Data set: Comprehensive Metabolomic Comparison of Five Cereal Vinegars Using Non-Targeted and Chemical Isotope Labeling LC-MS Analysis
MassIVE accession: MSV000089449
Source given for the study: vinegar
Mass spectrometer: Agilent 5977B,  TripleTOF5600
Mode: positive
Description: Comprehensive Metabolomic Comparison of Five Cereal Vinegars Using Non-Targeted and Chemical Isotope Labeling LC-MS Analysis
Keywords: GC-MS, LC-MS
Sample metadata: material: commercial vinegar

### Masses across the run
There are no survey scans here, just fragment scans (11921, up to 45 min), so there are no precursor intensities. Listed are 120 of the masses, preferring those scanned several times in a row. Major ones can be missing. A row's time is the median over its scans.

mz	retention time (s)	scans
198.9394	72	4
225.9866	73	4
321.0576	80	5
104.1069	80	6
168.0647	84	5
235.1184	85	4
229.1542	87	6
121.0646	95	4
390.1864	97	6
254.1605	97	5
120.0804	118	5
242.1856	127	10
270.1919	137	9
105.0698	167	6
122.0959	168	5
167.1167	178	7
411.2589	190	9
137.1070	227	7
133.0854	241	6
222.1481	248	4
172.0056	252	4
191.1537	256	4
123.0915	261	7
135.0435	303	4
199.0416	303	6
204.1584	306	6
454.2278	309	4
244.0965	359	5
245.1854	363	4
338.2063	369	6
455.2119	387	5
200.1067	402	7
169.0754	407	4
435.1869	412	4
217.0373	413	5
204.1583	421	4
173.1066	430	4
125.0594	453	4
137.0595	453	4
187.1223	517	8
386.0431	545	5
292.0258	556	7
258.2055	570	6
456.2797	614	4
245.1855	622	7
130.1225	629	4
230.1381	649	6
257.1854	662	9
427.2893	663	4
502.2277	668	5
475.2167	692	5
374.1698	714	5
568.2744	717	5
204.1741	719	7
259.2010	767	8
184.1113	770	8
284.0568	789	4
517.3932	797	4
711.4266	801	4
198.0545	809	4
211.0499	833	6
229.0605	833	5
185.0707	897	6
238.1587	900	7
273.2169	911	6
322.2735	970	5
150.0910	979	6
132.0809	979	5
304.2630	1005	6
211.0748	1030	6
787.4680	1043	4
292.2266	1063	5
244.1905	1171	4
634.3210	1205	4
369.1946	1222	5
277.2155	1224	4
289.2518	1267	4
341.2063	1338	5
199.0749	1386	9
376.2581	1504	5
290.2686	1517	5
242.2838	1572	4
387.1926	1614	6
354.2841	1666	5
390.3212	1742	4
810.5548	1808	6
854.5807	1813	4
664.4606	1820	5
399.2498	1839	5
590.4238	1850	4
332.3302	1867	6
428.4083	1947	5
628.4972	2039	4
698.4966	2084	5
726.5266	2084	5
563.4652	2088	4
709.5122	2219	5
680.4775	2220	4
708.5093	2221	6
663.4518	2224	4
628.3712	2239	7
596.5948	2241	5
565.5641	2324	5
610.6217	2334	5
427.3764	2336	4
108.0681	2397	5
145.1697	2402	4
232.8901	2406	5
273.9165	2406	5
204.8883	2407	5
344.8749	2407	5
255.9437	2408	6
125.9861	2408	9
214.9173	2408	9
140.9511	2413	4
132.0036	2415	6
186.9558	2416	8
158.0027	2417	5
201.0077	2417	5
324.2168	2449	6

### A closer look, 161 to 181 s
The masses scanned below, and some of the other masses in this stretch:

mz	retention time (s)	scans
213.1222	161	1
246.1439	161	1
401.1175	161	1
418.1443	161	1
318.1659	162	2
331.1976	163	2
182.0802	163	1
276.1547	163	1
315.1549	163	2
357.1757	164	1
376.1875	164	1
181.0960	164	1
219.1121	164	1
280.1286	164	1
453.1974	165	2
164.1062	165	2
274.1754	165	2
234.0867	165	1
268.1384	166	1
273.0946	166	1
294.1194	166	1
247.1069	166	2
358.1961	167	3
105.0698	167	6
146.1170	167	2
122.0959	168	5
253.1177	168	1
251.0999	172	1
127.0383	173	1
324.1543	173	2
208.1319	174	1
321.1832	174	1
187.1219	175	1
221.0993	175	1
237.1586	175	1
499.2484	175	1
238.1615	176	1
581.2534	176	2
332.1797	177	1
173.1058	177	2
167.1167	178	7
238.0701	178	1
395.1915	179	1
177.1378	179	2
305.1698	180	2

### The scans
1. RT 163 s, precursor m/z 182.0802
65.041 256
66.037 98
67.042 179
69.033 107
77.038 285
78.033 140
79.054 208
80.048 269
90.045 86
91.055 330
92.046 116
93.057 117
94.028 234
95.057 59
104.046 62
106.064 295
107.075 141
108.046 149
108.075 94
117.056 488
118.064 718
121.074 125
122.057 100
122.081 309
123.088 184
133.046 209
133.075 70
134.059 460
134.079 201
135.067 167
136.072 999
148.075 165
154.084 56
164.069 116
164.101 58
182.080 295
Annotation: C9H12NO3+; most likely C9H11NO3 as [M+H]+. No structure assigned.

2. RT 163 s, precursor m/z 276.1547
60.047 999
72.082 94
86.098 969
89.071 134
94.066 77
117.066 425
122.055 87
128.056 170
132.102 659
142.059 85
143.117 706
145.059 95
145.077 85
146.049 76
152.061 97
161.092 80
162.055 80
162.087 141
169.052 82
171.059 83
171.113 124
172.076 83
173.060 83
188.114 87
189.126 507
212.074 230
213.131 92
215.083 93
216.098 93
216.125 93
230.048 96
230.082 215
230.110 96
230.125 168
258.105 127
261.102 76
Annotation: C11H22N3O5+; most likely C11H21N3O5 as [M+H]+. No structure assigned.

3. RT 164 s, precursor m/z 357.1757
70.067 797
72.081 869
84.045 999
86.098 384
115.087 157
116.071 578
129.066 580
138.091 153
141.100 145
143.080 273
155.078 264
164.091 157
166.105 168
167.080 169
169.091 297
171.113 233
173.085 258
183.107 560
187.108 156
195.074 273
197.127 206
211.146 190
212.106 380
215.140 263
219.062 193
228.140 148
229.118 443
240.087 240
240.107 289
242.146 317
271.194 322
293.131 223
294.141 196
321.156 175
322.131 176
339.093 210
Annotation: Precursor loses 2 H2O to 321.156. Low-mass fragments fit 116.071 C5H10NO2+, 115.087 C5H11N2O+, 86.098 C5H12N+, 84.045 C4H6NO+, 72.081 C4H10N+.

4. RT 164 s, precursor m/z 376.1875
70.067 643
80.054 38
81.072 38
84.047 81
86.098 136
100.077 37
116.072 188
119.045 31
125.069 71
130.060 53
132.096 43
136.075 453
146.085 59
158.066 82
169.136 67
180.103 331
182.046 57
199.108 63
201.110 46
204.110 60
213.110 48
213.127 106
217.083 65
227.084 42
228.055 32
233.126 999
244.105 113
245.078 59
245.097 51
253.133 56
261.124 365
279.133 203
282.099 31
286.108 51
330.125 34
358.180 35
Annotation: Tentatively Pro-Tyr-Pro, O=C(NC(Cc1ccc(O)cc1)C(=O)N1CCCC1C(=O)O)C1CCCN1 or a related isomer (C19H25N3O5, [M+H]+).
Fragment ions:
  286.108 = C16H16NO4+
  279.133 = C14H19N2O4+
  261.124 = C14H17N2O3+
  253.133 = C16H17N2O+
  245.097 = C18H13O+
  244.105 = C10H16N2O5+•
  217.083 = C8H13N2O5+
  213.127 = C15H17O+
  199.108 = C9H15N2O3+
  180.103 = C10H14NO2+
  136.075 = C8H10NO+
  116.072 = C5H10NO2+

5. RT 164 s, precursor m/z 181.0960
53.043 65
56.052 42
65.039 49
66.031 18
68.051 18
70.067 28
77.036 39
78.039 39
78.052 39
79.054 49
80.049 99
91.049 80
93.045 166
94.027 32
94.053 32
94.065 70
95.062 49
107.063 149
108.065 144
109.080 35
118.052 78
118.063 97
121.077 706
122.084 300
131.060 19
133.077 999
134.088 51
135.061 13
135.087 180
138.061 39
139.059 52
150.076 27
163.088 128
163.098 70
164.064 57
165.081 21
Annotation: Ion formula C9H13N2O2+; adduct and structure open.
Fragment ions:
  133.077 = C8H9N2+
  122.084 = C7H10N2+•
  121.077 = C7H9N2+
  94.065 = C6H8N+
  93.045 = C5H5N2+
  80.049 = C5H6N+
  79.054 = C6H7+
  65.039 = C5H5+

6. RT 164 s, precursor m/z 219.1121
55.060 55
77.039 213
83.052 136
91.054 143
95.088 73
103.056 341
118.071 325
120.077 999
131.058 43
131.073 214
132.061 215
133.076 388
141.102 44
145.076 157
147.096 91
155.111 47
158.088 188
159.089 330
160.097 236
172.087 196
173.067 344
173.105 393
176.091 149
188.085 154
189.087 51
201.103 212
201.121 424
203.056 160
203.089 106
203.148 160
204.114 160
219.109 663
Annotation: Precursor loses H2O to 201.103. Low-mass fragments fit 160.097 C7H14NO3+, 133.076 C8H9N2+, 91.054 C7H7+, 77.039 C6H5+.

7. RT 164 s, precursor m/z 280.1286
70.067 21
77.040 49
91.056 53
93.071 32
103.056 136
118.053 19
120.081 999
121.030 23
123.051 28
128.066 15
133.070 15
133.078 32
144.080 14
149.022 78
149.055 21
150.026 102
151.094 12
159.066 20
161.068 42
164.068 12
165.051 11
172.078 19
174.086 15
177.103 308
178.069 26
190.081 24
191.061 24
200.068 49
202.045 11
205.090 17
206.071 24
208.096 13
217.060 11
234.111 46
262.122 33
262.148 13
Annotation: C13H18N3O4+; most likely C13H17N3O4 as [M+H]+. No structure assigned.
Structure candidates for C13H17N3O4 [M+H]+, most likely first:
  Gly-Phe-Gly, NCC(=O)NC(Cc1ccccc1)C(=O)NCC(=O)O: 0.26
  not listed: 0.74
Fragment ions:
  177.103 = C10H13N2O+
  120.081 = C8H10N+

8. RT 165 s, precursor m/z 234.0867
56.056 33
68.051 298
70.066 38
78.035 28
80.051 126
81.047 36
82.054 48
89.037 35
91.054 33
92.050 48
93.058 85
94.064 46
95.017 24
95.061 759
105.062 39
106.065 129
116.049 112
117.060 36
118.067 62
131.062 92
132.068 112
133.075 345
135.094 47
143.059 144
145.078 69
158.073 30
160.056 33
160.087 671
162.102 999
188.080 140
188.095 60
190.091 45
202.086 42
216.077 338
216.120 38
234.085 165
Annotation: C11H12N3O3+; most likely C11H11N3O3 as [M+H]+. No structure assigned.
Fragment ions:
  216.077 = C11H10N3O2+
  162.102 = C9H12N3+
  160.087 = C9H10N3+
  133.075 = C8H9N2+
  132.068 = C8H8N2+•
  116.049 = C8H6N+
  106.065 = C7H8N+
  95.061 = C5H7N2+
  92.050 = C6H6N+
  80.051 = C5H6N+

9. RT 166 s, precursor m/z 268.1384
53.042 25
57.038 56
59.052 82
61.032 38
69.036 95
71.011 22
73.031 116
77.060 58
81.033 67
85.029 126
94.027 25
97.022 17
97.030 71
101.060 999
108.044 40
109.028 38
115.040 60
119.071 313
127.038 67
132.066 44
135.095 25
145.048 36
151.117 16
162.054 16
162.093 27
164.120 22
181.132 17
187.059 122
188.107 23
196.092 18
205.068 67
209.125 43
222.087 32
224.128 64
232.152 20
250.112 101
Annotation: C10H22NO7+; most likely C10H18O7 as [M+NH4]+. No structure assigned.
Fragment ions:
  127.038 = C6H7O3+
  119.071 = C5H11O3+
  115.040 = C5H7O3+
  101.060 = C5H9O2+
  85.029 = C4H5O2+
  81.033 = C5H5O+
  77.060 = C3H9O2+

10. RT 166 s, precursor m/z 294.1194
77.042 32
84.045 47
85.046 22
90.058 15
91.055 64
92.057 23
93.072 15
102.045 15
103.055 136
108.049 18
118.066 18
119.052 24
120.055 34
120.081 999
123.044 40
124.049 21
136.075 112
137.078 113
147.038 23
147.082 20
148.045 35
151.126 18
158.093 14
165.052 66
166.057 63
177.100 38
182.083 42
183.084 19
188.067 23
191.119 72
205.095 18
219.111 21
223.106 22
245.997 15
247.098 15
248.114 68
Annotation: Low-mass fragments fit 91.055 C7H7+.

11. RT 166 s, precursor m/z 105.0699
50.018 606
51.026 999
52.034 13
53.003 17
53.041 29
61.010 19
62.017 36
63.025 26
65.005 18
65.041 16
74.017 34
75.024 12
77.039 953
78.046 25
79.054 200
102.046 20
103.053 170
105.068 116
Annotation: Ion formula C8H9+; adduct and structure open. This scan alone may not settle the call. Some main peaks are unassigned, so the spectrum may be mixed.

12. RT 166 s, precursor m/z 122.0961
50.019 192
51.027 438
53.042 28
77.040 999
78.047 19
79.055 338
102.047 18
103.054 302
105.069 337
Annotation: Ion formula C8H12N+; adduct and structure open.
Fragment ions:
  105.069 = C8H9+
  79.055 = C6H7+
  77.040 = C6H5+

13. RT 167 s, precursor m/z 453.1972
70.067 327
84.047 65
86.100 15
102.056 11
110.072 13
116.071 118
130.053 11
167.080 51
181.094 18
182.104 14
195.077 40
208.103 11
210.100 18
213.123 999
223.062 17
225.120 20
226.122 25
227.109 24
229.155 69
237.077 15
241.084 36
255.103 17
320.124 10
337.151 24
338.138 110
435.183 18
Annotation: Ion formula C20H29N4O8+; adduct and structure open.
Structure candidates for C20H30N4O9 [M+H-H2O]+, most likely first:
  NC(CCC(=O)O)C(=O)NC(CCC(=O)O)C(=O)N1CCCC1C(=O)N1CCCC1C(=O)O (in silico): 0.21
  not listed: 0.79
Fragment ions:
  229.155 = C11H21N2O3+
  213.123 = C10H17N2O3+
  195.077 = C9H11N2O3+
  116.071 = C5H10NO2+

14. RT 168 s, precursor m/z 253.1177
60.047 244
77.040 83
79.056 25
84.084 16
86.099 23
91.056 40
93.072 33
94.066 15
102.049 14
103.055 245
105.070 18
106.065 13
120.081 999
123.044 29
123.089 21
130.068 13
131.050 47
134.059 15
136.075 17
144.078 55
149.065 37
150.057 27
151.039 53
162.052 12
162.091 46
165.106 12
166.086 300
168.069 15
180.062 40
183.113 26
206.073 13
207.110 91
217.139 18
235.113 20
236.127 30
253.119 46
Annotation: [M+H]+ of C12H16N2O4: Ser-phe, NC(CO)C(=O)NC(Cc1ccccc1)C(=O)O, or an isomer much like it. Likely class: Carboxylic acids and derivatives.
Fragment ions:
  253.119 = precursor
  166.086 = C9H12NO2+
  162.091 = C10H12NO+
  151.039 = C8H7O3+
  131.050 = C9H7O+
  120.081 = C8H10N+
  103.055 = C8H7+

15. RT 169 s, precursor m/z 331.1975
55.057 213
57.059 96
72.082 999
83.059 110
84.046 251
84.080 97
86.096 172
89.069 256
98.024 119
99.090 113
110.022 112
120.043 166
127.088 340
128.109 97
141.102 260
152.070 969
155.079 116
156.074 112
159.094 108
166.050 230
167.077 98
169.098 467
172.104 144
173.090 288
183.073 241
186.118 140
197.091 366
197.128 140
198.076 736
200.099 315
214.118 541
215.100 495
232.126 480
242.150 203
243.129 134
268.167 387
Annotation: C14H27N4O5+; most likely C14H26N4O5 as [M+H]+. No structure assigned.
Structure candidates for C14H26N4O5 [M+H]+, most likely first:
  Val-Asn-Val, CC(C)C(N)C(=O)NC(CC(N)=O)C(=O)NC(C(=O)O)C(C)C: 0.34
  not listed: 0.66
Fragment ions:
  268.167 = C13H22N3O3+
  242.150 = C11H20N3O3+
  214.118 = C9H16N3O3+
  198.076 = C9H12NO4+
  197.128 = C10H17N2O2+
  169.098 = C8H13N2O2+
  166.050 = C8H8NO3+
  152.070 = C8H10NO2+
  141.102 = C7H13N2O+
  98.024 = C4H4NO2+
  86.096 = C5H12N+
  84.080 = C5H10N+
  83.059 = C4H7N2+
  72.082 = C4H10N+

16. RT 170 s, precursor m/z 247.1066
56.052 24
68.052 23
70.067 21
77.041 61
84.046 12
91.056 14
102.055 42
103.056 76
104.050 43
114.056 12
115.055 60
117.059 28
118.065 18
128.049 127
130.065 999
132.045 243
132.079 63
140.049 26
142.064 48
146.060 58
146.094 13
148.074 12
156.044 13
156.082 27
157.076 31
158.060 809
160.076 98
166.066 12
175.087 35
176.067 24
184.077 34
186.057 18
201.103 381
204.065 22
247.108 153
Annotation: Ion formula C13H15N2O3+; adduct and structure open. Likely class: Carboxylic acids and derivatives.
Fragment ions:
  247.108 = precursor
  201.103 = C12H13N2O+
  160.076 = C10H10NO+
  158.060 = C10H8NO+
  146.060 = C9H8NO+
  142.064 = C10H8N+
  132.045 = C8H6NO+
  130.065 = C9H8N+
  128.049 = C9H6N+
  115.055 = C9H7+
  104.050 = C7H6N+
  102.055 = C4H8NO2+

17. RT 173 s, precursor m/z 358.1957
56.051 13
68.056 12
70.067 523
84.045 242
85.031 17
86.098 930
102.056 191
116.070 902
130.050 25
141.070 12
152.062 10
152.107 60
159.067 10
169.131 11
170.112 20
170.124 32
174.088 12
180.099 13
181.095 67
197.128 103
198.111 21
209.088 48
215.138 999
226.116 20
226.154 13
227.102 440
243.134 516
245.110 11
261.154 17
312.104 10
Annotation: C16H28N3O6+; most likely C16H27N3O6 as [M+H]+. No structure assigned. Likely class: Carboxylic acids and derivatives.
Structure candidates for C16H27N3O6 [M+H]+, most likely first:
  Glu-Leu-Pro, CC(C)CC(NC(=O)C(N)CCC(=O)O)C(=O)N1CCCC1C(=O)O: 0.09
  Ile-Glu-Pro, CCC(C)C(N)C(=O)NC(CCC(=O)O)C(=O)N1CCCC1C(=O)O: 0.05
  Leu-Glu-Pro, CC(C)CC(N)C(=O)NC(CCC(=O)O)C(=O)N1CCCC1C(=O)O: 0.04
  Glu-Ile-Pro, CCC(C)C(NC(=O)C(N)CCC(=O)O)C(=O)N1CCCC1C(=O)O: 0.03
  not listed: 0.79
Fragment ions:
  243.134 = C11H19N2O4+
  227.102 = C10H15N2O4+
  215.138 = C10H19N2O3+
  197.128 = C10H17N2O2+
  152.107 = C9H14NO+
  116.070 = C5H10NO2+
  102.056 = C4H8NO2+
  84.045 = C4H6NO+

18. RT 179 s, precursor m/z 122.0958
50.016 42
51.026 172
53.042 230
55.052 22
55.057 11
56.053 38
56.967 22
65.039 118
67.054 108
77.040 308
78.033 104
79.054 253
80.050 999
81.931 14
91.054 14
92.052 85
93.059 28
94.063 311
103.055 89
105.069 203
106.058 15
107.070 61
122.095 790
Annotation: C8H12N+; most likely C8H11N as [M+H]+. No structure assigned. This scan alone may not settle the call.
Fragment ions:
  122.095 = precursor
  105.069 = C8H9+
  80.050 = C5H6N+
  79.054 = C6H7+
  78.033 = C5H4N+
  77.040 = C6H5+
  67.054 = C5H7+
  65.039 = C5H5+

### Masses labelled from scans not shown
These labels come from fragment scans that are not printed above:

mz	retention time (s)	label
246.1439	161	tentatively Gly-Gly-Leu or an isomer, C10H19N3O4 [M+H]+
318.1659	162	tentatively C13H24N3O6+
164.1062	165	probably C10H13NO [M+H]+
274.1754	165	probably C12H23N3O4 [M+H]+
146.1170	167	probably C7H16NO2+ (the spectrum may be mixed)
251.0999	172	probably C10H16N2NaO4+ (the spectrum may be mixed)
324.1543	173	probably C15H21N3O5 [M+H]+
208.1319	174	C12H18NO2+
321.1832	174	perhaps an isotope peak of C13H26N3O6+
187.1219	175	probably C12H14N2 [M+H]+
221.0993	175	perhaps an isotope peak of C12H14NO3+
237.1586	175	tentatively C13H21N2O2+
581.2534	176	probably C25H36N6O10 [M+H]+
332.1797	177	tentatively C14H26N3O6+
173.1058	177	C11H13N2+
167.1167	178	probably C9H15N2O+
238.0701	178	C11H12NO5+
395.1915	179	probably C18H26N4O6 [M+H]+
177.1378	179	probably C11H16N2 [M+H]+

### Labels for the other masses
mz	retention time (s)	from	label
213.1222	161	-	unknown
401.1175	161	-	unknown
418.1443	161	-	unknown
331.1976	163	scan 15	probably C14H26N4O5 [M+H]+
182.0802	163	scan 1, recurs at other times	probably C9H11NO3 [M+H]+ (perhaps background, or a peak's tail)
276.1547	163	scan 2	probably C11H21N3O5 [M+H]+
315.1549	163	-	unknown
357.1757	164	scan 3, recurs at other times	unknown (perhaps background, or a peak's tail)
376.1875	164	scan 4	tentatively Pro-Tyr-Pro or an isomer, C19H25N3O5 [M+H]+
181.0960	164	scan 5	C9H13N2O2+
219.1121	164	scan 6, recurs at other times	unknown (perhaps background, or a peak's tail)
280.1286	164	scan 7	probably C13H17N3O4 [M+H]+
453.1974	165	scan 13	C20H29N4O8+
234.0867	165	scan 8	probably C11H11N3O3 [M+H]+
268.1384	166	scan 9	probably C10H18O7 [M+NH4]+
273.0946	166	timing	probably [M+Na]+ of the molecule that gives 268.1384 (C10H18O7)
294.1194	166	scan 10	unknown
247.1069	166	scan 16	C13H15N2O3+
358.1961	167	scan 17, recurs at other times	probably C16H27N3O6 [M+H]+ (perhaps background, or a peak's tail)
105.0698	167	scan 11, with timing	probably [M+H-NH3]+ of the molecule that gives 122.0959 (C8H11N)
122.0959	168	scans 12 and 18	probably C8H11N [M+H]+
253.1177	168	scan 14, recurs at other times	Ser-phe or an isomer, C12H16N2O4 [M+H]+ (perhaps background, or a peak's tail)
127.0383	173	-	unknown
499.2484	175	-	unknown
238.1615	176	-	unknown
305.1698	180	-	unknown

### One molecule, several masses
- At 166 s, 2 masses probably come from one molecule, C10H18O7: 268.1384 [M+NH4]+ and 273.0946 [M+Na]+.
- At 168 s, 2 masses probably come from one molecule, C8H11N: 122.0959 [M+H]+ and 105.0698 [M+H-NH3]+.